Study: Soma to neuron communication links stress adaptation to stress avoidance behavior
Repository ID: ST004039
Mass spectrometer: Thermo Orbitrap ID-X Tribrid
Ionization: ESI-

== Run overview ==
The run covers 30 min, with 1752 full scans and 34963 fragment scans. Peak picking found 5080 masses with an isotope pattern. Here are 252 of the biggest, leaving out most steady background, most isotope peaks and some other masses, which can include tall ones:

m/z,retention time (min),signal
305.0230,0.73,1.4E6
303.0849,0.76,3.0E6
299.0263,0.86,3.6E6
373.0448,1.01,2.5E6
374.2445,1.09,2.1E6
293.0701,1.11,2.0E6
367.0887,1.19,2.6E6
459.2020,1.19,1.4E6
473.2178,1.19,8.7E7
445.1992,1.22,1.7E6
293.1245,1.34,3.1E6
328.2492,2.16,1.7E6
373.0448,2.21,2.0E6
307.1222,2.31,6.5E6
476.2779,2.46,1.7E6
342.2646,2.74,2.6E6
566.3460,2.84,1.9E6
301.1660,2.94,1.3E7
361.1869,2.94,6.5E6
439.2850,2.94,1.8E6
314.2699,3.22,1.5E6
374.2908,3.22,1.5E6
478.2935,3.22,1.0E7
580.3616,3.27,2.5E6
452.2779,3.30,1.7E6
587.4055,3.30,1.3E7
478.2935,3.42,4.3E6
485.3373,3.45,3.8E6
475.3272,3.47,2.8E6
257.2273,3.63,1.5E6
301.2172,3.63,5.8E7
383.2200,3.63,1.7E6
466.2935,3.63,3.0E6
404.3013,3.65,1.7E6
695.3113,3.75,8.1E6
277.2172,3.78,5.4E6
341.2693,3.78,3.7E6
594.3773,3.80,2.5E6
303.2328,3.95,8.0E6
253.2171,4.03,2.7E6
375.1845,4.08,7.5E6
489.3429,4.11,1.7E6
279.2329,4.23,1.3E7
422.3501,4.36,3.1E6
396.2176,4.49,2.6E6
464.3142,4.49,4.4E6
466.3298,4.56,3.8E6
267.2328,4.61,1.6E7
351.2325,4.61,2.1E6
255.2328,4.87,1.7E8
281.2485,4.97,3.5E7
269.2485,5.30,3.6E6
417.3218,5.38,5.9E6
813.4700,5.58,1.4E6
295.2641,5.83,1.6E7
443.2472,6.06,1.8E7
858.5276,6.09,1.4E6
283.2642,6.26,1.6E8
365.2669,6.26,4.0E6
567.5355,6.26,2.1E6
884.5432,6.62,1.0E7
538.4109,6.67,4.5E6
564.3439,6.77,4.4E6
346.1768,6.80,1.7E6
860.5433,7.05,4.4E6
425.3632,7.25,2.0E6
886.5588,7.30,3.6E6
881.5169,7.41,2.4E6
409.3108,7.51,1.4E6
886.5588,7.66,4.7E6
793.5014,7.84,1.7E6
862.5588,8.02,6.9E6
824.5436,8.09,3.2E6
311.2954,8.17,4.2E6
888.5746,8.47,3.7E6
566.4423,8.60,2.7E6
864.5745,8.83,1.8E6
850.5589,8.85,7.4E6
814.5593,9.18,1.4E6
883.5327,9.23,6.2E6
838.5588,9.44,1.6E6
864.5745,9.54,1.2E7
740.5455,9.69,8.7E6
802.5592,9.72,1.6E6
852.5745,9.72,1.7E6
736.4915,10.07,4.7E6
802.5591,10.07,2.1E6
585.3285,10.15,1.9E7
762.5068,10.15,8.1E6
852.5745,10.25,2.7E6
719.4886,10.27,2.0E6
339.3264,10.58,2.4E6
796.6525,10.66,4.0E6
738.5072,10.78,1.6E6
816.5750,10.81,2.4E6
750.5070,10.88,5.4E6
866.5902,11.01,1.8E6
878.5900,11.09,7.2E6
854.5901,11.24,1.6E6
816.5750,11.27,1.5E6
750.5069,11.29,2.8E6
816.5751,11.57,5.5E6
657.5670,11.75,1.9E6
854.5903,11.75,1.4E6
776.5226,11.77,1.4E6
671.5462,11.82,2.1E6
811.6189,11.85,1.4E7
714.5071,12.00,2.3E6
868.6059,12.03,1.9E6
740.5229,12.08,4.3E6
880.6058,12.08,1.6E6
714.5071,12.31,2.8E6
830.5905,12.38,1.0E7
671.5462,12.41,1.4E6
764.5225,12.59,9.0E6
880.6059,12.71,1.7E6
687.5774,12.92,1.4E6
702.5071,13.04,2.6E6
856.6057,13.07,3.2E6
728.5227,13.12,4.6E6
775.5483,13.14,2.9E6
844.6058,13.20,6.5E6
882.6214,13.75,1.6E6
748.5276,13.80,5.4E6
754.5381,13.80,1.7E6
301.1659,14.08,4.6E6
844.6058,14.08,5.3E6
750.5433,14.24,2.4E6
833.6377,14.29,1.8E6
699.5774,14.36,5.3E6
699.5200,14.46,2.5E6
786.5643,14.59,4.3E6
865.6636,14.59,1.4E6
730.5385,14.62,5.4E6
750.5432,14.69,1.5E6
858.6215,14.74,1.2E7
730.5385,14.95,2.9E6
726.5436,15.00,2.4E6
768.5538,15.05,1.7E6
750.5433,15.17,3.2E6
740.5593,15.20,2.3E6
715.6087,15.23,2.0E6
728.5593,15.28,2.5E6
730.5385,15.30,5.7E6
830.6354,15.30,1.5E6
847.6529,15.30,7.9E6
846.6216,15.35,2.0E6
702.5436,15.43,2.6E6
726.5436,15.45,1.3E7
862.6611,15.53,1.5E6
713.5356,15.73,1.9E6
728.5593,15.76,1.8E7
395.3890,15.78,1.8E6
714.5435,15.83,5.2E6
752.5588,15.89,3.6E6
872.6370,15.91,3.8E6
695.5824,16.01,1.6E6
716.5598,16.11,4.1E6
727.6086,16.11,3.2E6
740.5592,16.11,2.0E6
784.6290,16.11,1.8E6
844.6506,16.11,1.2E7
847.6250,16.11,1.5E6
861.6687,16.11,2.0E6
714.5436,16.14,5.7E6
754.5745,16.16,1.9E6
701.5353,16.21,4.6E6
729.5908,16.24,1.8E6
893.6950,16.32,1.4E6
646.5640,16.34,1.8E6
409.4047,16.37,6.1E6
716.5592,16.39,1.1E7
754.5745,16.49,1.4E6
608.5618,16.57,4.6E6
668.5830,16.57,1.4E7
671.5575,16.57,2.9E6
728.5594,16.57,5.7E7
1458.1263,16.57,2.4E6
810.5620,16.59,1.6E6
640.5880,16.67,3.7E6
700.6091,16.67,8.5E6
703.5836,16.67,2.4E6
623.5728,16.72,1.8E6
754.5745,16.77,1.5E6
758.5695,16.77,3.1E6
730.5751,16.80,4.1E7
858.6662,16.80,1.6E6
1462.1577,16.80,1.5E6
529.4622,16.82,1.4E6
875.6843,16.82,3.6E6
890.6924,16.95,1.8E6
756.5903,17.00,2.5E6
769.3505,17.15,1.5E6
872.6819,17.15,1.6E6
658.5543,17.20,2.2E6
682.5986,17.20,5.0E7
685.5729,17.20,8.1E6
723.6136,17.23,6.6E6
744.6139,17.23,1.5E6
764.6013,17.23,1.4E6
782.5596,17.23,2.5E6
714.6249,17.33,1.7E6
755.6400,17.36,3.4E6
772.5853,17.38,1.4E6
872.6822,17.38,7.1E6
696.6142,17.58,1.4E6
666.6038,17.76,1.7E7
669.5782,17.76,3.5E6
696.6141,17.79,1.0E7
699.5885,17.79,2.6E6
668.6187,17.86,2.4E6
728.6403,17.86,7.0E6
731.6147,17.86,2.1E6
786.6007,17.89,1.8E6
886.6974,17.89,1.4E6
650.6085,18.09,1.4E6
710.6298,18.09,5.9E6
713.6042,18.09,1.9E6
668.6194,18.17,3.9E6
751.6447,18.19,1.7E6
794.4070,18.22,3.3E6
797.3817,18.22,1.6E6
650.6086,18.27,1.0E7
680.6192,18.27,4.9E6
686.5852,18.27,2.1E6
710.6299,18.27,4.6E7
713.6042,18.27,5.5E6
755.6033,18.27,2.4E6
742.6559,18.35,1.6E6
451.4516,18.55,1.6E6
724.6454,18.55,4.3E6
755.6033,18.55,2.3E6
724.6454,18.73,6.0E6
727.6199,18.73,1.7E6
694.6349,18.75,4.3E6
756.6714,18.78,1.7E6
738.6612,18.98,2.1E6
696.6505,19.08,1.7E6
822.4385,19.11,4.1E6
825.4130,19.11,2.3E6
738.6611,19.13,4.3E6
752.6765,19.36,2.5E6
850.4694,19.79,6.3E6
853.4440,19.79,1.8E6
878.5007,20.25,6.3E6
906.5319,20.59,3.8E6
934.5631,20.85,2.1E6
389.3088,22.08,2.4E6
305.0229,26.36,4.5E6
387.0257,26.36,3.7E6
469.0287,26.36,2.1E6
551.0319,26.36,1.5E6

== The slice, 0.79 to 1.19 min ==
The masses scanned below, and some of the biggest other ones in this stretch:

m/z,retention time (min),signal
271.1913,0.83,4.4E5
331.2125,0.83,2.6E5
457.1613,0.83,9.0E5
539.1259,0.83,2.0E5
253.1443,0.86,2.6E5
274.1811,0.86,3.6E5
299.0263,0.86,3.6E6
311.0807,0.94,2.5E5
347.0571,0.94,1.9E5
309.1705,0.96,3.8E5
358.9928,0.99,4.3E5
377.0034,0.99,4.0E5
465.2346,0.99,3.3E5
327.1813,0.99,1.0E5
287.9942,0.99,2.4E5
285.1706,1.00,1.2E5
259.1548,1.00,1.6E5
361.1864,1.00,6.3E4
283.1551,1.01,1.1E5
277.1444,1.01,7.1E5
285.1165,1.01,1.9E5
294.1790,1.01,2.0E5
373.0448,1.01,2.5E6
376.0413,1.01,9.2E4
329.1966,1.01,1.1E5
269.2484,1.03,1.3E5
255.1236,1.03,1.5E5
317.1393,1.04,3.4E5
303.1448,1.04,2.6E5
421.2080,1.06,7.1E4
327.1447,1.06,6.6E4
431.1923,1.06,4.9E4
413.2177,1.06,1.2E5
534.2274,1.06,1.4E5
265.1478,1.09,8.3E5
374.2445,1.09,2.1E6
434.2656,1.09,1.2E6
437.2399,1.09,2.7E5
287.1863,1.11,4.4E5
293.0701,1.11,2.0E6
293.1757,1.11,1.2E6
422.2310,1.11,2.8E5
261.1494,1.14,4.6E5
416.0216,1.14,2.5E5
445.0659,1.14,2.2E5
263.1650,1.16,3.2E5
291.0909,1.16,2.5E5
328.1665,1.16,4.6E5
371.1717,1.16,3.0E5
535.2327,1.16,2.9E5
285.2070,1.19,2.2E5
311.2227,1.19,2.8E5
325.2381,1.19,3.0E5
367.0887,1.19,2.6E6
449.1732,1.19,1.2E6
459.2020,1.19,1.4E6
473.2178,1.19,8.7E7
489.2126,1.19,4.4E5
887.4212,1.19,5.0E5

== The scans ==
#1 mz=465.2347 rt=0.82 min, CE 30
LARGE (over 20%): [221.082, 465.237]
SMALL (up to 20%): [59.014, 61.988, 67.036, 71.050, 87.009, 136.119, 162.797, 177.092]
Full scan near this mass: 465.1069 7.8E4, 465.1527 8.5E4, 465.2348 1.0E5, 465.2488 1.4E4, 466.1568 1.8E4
Ranked ion formulas (unconfirmed): C22H33N4O7-, score 0.28. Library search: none. The spectrum may be mixed.

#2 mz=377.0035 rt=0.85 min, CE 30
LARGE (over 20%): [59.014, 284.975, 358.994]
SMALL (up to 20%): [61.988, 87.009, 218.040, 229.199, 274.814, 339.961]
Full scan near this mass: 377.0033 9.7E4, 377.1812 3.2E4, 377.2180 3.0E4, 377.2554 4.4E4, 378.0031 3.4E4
Mass differences fit H2O to 358.994. Ranked ion formulas (unconfirmed): C15H9ClF3O6-, score 0.25. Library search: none. The spectrum may be mixed.

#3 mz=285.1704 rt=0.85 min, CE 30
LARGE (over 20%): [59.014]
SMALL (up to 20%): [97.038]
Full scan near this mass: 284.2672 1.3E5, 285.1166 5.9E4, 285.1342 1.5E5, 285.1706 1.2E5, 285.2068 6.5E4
The ion is C15H25O5-. A better scan would help confirm this. (p = 0.92) The spectrum may be mixed.
Peaks:
- 59.014 = C2H3O2-

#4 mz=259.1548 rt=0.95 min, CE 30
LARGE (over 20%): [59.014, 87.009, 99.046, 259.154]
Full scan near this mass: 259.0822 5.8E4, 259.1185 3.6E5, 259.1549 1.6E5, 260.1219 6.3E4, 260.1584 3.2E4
The ion is C13H23O5-. (p = 1.00).
Peaks:
- 59.014 = C2H3O2-
- 87.009 = C3H3O3-
- 99.046 = C5H7O2-
- 259.154 = precursor

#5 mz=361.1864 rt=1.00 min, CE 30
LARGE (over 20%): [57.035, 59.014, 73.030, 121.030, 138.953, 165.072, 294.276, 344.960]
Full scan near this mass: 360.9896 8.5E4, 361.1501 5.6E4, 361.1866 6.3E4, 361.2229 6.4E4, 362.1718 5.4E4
The ion is C17H29O8-. (p = 0.90).
Peaks:
- 57.035 = C3H5O-
- 59.014 = C2H3O2-
- 73.030 = C3H5O2-
- 121.030 = C7H5O2-

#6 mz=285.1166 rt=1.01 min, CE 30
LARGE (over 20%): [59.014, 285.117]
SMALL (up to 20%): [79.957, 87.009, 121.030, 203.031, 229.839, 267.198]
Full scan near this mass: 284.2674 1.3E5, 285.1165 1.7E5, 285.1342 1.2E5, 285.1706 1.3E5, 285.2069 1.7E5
Ranked ion formulas (unconfirmed): C14H21O4S-, score 0.42. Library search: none. The spectrum may be mixed.

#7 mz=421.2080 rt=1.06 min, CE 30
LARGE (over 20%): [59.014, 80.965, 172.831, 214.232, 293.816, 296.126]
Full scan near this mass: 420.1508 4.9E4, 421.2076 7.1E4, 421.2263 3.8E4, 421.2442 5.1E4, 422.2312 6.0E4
Ion formula probably C19H33O10-. This ion alone may not settle the call. Much of the strong signal is not assigned to this ion. The spectrum may be mixed.

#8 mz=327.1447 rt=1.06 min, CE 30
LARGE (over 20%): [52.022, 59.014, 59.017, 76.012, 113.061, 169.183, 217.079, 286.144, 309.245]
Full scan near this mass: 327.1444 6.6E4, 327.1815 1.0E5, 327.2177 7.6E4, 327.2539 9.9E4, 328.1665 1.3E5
Ion formula probably C16H23O7-. A better scan would help confirm this. The spectrum may be mixed.

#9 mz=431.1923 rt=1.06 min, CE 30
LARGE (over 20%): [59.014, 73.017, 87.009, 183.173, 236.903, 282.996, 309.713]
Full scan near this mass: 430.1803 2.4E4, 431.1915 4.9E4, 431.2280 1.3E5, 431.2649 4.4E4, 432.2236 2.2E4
The ion is C20H31O10-. A better scan would help confirm this. (p = 0.95) The spectrum may be mixed.
Peaks:
- 59.014 = C2H3O2-
- 87.009 = C3H3O3-

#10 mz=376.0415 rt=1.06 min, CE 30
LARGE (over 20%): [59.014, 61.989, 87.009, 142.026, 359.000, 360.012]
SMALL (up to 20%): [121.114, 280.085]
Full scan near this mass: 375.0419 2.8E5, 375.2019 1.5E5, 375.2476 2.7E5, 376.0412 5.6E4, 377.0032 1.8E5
Ranked ion formulas (unconfirmed): C15H10N3O9-, score 0.77. Assuming C15H10N3O9-: assigned ions: 142.026 C4H4N3O3-, 87.009 C3H3O3-, 59.014 C2H3O2-. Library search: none. The spectrum may be mixed.

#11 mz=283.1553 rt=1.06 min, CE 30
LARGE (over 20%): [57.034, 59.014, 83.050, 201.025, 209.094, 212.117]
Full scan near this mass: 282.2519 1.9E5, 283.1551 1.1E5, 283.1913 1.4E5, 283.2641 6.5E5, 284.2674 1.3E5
Ion formula probably C15H23O5-. A better scan would help confirm this. (p = 0.83) The spectrum may be mixed.
Peaks:
- 57.034 = C3H5O-
- 59.014 = C2H3O2-
- 83.050 = C5H7O-

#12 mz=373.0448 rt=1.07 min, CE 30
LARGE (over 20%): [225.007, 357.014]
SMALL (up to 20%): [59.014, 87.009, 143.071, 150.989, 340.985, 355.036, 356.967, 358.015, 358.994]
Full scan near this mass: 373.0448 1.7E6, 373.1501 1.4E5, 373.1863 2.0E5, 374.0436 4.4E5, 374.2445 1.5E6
Ranked ion formulas (unconfirmed): C15H18ClN2O3S2-, score 0.17. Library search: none.

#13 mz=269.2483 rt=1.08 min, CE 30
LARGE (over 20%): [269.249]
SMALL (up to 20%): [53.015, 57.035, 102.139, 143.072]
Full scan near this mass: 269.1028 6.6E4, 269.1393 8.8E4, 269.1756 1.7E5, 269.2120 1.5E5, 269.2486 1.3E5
The ion is C17H33O2-. A better scan would help confirm this. The spectrum may be mixed.

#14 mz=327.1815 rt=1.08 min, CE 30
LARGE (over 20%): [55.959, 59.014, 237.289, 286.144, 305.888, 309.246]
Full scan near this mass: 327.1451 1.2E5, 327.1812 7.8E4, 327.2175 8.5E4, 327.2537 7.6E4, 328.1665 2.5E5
Ion formula probably C17H27O6-. A better scan would help confirm this. The spectrum may be mixed.

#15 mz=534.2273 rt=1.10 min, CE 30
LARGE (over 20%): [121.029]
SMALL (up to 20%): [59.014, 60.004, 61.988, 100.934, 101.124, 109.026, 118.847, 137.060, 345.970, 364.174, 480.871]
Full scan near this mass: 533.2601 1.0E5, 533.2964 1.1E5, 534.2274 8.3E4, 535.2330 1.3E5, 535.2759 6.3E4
Formula: undetermined. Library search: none.

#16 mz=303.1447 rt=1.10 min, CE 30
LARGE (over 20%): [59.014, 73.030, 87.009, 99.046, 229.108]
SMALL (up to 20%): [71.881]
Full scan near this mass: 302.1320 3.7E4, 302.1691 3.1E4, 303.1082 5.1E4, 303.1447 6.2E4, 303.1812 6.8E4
The ion is C14H23O7-. (p = 0.98).
Peaks:
- 59.014 = C2H3O2-
- 73.030 = C3H5O2-
- 87.009 = C3H3O3-
- 99.046 = C5H7O2-
- 229.108 = C11H17O5- (C3H6O2 lost)

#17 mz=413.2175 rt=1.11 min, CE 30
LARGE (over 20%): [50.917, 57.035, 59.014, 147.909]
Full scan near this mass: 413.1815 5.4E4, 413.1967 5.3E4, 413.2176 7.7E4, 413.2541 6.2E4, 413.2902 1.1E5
The ion is C21H33O8-. (p = 0.91).
Peaks:
- 57.035 = C3H5O-
- 59.014 = C2H3O2-

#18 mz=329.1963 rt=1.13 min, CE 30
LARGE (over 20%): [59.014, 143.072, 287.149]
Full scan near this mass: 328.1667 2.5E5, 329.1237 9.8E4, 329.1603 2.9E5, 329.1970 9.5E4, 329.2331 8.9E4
The ion is C17H29O6-. (p = 0.92).
Peaks:
- 59.014 = C2H3O2-
- 143.072 = C7H11O3-
- 287.149 = C14H23O6- (C3H6 lost)

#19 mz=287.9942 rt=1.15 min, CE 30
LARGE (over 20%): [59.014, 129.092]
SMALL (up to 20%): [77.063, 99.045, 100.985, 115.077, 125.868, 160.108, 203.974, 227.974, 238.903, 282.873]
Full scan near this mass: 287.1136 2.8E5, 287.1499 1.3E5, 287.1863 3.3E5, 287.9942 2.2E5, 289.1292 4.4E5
Formula: undetermined. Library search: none.

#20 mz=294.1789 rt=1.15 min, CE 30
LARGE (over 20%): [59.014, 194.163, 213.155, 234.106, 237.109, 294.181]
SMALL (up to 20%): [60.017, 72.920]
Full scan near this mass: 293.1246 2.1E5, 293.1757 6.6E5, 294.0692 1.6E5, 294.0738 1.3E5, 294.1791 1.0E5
The ion is C17H25O4-. What was isolated is the M+1 isotope of that ion. The spectrum may be mixed.

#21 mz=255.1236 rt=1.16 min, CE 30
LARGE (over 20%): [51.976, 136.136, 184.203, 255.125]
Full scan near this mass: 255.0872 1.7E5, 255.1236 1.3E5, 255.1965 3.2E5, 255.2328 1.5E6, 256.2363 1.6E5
Ion formula probably C13H19O5-. A better scan would help confirm this. The spectrum may be mixed.

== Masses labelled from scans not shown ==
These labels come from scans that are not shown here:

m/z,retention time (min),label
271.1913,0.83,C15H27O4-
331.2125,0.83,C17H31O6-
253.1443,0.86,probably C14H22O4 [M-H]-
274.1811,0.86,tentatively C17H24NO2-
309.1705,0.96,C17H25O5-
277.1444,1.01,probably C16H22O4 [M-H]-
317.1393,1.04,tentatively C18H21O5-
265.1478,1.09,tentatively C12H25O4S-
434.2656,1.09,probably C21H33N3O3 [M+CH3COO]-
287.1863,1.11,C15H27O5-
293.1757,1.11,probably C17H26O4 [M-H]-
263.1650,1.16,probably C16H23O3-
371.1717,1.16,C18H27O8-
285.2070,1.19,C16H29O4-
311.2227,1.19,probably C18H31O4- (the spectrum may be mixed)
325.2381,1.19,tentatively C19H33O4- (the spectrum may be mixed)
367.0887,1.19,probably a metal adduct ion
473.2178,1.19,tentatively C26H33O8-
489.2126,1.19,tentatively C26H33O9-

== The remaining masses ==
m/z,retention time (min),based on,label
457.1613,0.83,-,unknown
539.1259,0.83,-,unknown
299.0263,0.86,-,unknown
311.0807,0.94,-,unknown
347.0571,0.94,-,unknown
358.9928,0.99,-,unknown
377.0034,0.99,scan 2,unknown
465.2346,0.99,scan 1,unknown
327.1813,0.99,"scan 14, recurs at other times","tentatively C17H27O6- (the spectrum may be mixed) (perhaps background, or a peak's tail)"
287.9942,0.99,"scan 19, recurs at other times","unknown (perhaps background, or a peak's tail)"
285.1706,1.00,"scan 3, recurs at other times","probably C15H25O5- (the spectrum may be mixed) (perhaps background, or a peak's tail)"
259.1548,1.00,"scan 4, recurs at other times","C13H23O5- (perhaps background, or a peak's tail)"
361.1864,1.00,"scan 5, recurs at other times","C17H29O8- (perhaps background, or a peak's tail)"
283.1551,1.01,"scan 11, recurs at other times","tentatively C15H23O5- (the spectrum may be mixed) (perhaps background, or a peak's tail)"
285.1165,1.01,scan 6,unknown
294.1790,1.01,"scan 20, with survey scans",probably an isotope peak of 293.1757
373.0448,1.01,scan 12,unknown
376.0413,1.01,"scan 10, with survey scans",probably an isotope peak of 373.0448
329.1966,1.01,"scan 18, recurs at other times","C17H29O6- (perhaps background, or a peak's tail)"
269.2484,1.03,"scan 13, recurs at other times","probably C17H33O2- (the spectrum may be mixed) (perhaps background, or a peak's tail)"
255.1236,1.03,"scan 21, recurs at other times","tentatively C13H19O5- (the spectrum may be mixed) (perhaps background, or a peak's tail)"
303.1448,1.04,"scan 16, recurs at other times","C14H23O7- (perhaps background, or a peak's tail)"
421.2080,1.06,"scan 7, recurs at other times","tentatively C19H33O10- (the spectrum may be mixed) (perhaps background, or a peak's tail)"
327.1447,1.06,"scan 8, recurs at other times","tentatively C16H23O7- (the spectrum may be mixed) (perhaps background, or a peak's tail)"
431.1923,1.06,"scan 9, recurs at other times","probably C20H31O10- (the spectrum may be mixed) (perhaps background, or a peak's tail)"
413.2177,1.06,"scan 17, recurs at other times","C21H33O8- (perhaps background, or a peak's tail)"
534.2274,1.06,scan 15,unknown
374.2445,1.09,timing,probably [M-H]- of the molecule that gives 434.2656 (C21H33N3O3)
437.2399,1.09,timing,probably [M+NO3]- of the molecule that gives 434.2656 (C21H33N3O3)
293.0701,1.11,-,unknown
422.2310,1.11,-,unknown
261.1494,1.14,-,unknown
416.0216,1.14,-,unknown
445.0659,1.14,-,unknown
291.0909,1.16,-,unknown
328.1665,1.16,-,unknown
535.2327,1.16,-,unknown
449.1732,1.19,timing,probably [M+Cl]- of the molecule that gives 473.2178 (tentatively C24H30O6)
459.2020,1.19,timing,probably [M+HCOO]- of the molecule that gives 473.2178 (tentatively C24H30O6)
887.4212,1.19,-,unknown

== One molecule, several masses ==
- At 1.09 min, 3 masses probably come from one molecule, C21H33N3O3: 434.2656 [M+CH3COO]-, 374.2445 [M-H]- and 437.2399 [M+NO3]-.
- At 1.19 min, 3 masses probably come from one molecule, C24H30O6: 473.2178 [M+CH3COO]-, 459.2020 [M+HCOO]- and 449.1732 [M+Cl]-.